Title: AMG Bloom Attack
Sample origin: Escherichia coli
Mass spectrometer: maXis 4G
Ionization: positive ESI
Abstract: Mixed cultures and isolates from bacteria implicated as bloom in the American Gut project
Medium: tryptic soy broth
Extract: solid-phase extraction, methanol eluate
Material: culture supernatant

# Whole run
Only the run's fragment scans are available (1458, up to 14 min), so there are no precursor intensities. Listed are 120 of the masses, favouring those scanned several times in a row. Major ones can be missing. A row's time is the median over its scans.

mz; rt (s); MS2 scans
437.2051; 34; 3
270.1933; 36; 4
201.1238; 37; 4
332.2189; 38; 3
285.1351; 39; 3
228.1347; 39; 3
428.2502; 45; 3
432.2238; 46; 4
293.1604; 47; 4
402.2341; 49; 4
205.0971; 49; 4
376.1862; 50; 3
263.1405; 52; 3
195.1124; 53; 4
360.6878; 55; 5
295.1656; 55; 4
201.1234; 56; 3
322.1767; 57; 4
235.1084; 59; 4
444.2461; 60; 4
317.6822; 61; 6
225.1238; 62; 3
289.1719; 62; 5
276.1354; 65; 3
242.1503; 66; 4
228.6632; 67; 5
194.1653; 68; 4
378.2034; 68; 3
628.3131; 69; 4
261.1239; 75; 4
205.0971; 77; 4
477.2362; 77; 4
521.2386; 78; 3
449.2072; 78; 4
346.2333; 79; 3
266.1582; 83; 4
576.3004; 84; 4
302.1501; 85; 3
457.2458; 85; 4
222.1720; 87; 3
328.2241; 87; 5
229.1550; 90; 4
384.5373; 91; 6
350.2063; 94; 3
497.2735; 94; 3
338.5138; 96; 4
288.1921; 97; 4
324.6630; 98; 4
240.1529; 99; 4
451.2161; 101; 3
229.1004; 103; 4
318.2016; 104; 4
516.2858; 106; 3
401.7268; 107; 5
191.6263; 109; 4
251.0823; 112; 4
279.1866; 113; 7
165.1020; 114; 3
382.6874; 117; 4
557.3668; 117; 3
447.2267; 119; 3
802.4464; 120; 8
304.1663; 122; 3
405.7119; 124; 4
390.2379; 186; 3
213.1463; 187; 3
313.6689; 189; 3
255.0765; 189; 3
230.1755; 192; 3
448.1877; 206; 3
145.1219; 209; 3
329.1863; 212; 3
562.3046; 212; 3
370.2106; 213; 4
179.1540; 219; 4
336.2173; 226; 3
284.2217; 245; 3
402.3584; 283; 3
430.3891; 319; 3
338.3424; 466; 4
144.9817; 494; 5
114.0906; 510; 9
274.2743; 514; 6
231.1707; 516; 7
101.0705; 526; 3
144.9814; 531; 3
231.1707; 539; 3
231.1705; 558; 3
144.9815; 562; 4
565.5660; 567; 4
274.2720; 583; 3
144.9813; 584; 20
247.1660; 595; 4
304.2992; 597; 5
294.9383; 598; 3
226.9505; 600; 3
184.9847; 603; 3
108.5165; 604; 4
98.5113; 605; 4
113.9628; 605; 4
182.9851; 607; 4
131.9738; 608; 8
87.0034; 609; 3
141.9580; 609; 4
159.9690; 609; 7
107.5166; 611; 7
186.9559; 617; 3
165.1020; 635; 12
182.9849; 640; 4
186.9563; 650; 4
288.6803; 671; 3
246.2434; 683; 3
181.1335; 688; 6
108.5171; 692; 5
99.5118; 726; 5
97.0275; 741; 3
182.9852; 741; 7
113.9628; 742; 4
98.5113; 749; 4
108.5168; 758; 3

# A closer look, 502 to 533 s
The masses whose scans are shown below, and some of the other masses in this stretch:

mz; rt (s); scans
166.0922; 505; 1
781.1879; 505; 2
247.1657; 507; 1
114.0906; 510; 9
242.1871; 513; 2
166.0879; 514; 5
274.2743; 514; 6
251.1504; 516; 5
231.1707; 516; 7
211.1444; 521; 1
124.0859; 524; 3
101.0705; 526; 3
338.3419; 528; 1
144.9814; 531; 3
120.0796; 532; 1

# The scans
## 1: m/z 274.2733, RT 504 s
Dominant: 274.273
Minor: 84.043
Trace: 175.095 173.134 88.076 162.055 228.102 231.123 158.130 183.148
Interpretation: The ion is C16H36NO2+. A better scan would help confirm this.

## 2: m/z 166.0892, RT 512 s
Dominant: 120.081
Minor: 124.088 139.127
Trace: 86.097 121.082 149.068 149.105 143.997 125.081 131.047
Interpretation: Small ions: 86.097 C5H12N+.

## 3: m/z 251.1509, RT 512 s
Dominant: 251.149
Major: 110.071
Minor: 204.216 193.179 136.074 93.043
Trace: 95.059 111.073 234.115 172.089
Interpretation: The ion is C12H19N4O2+. A better scan would help confirm this.

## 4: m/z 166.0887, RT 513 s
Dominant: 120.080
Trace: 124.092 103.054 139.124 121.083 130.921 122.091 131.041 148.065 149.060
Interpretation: Unknown.

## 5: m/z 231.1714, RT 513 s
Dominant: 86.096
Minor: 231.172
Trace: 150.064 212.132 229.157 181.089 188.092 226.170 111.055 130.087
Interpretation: C11H23N2O3+; most likely C11H22N2O3 as [M+H]+. No structure assigned. Likely class: Carboxylic acids and derivatives. A better scan would help confirm this.
Peak assignments: 86.096: C5H12N+ | 111.055: C5H7N2O+ | 130.087: C6H12NO2+

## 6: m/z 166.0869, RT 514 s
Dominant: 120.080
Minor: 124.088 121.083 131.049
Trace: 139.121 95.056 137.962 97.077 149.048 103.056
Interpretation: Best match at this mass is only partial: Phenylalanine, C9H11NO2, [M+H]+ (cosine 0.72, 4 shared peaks). Tentative formulas, best first: C9H12NO2+, score 0.67. Top candidate: [M+H]+ of C9H11NO2. Under C9H12NO2+: fragment formulas: 131.049 C9H7O+, 120.080 C8H10N+. Neutral losses: H2O + NH3 to 131.049, CH2O2 to 120.080.

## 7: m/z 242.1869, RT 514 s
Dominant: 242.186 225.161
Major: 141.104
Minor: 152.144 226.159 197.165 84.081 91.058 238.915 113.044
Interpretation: Ion formula probably C12H24N3O2+. A better scan would help confirm this.

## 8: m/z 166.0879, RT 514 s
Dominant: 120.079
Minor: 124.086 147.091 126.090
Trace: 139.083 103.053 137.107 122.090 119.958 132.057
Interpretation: Not annotated.

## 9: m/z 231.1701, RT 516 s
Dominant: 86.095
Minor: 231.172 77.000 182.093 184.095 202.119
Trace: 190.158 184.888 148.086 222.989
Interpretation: C11H23N2O3+; most likely C11H22N2O3 as [M+H]+. No structure assigned. Likely class: Carboxylic acids and derivatives. A better scan would help confirm this.
Peak assignments: 86.095: C5H12N+

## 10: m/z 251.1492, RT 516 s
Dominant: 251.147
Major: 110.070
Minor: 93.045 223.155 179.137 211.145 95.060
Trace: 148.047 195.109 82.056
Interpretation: C12H19N4O2+; most likely C12H18N4O2 as [M+H]+. No structure assigned. Likely class: Carboxylic acids and derivatives. A better scan would help confirm this.
Ranked candidates: 6% Histidinyl-Isoleucine, CCC(C)C(NC(=O)C(N)Cc1c[nH]cn1)C(=O)O as [M+H-H2O]+ | 5% Cyclo(histidyl-leucyl), CC(C)CC1NC(=O)C(Cc2cnc[nH]2)NC1=O as [M+H]+ | 89% something else
Peak assignments: 93.045: C5H5N2+ | 95.060: C5H7N2+ | 110.070: C5H8N3+ | 223.155: C11H19N4O+ loss of CO | 251.147: C12H19N4O2+ (precursor)

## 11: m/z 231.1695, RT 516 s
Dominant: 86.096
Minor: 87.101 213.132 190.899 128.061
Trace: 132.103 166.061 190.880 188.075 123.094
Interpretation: C11H23N2O3+; most likely C11H22N2O3 as [M+H]+. No structure assigned. Likely class: Carboxylic acids and derivatives.
Peak assignments: 86.096: C5H12N+

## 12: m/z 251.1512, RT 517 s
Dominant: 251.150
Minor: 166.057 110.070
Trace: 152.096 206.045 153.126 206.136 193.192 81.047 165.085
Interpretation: Ion formula probably C12H19N4O2+. A better scan would help confirm this.

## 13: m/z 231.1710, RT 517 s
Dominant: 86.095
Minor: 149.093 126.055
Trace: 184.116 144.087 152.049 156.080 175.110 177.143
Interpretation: Ion formula probably C11H23N2O3+. Likely class: Carboxylic acids and derivatives.
Peak assignments: 86.095: C5H12N+ | 126.055: C6H8NO2+

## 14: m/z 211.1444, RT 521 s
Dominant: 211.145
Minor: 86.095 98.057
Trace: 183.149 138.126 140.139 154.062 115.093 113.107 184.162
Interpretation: Neutral losses: CO to 183.149. Small ions: 113.107 C6H13N2+, 86.095 C5H12N+.

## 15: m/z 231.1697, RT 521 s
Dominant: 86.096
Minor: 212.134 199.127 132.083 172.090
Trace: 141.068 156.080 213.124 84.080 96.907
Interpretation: Ion formula probably C11H23N2O3+. Likely class: Carboxylic acids and derivatives.
Peak assignments: 84.080: C5H10N+ | 86.096: C5H12N+

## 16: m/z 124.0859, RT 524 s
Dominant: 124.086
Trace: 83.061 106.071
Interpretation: Ion formula probably C6H10N3+. A better scan would help confirm this.
Peak assignments: 83.061: C4H7N2+ loss of C2H3N | 124.086: C6H10N3+ (precursor)

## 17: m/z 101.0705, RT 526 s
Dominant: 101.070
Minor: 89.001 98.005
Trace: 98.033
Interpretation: Ion formula probably C4H9N2O+. A better scan would help confirm this.

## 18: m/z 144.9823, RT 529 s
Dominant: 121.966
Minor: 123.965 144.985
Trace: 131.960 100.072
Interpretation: Likely inorganic or metal-containing ion.

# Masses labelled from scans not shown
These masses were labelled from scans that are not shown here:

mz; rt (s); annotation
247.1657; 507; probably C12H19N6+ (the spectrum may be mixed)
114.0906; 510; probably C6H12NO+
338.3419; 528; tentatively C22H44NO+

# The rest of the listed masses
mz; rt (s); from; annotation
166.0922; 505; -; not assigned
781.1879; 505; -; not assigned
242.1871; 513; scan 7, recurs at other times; tentatively C12H24N3O2+ (perhaps background, or a peak's tail)
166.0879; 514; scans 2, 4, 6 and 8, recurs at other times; not assigned (perhaps background, or a peak's tail)
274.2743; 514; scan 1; probably C16H36NO2+
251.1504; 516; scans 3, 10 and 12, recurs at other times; probably C12H18N4O2 [M+H]+ (perhaps background, or a peak's tail)
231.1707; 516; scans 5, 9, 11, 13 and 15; probably C11H22N2O3 [M+H]+
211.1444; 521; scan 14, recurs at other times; not assigned (perhaps background, or a peak's tail)
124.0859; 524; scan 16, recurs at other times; tentatively C6H10N3+ (perhaps background, or a peak's tail)
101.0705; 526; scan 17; tentatively C4H9N2O+
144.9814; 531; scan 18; probably an inorganic or metal-containing ion
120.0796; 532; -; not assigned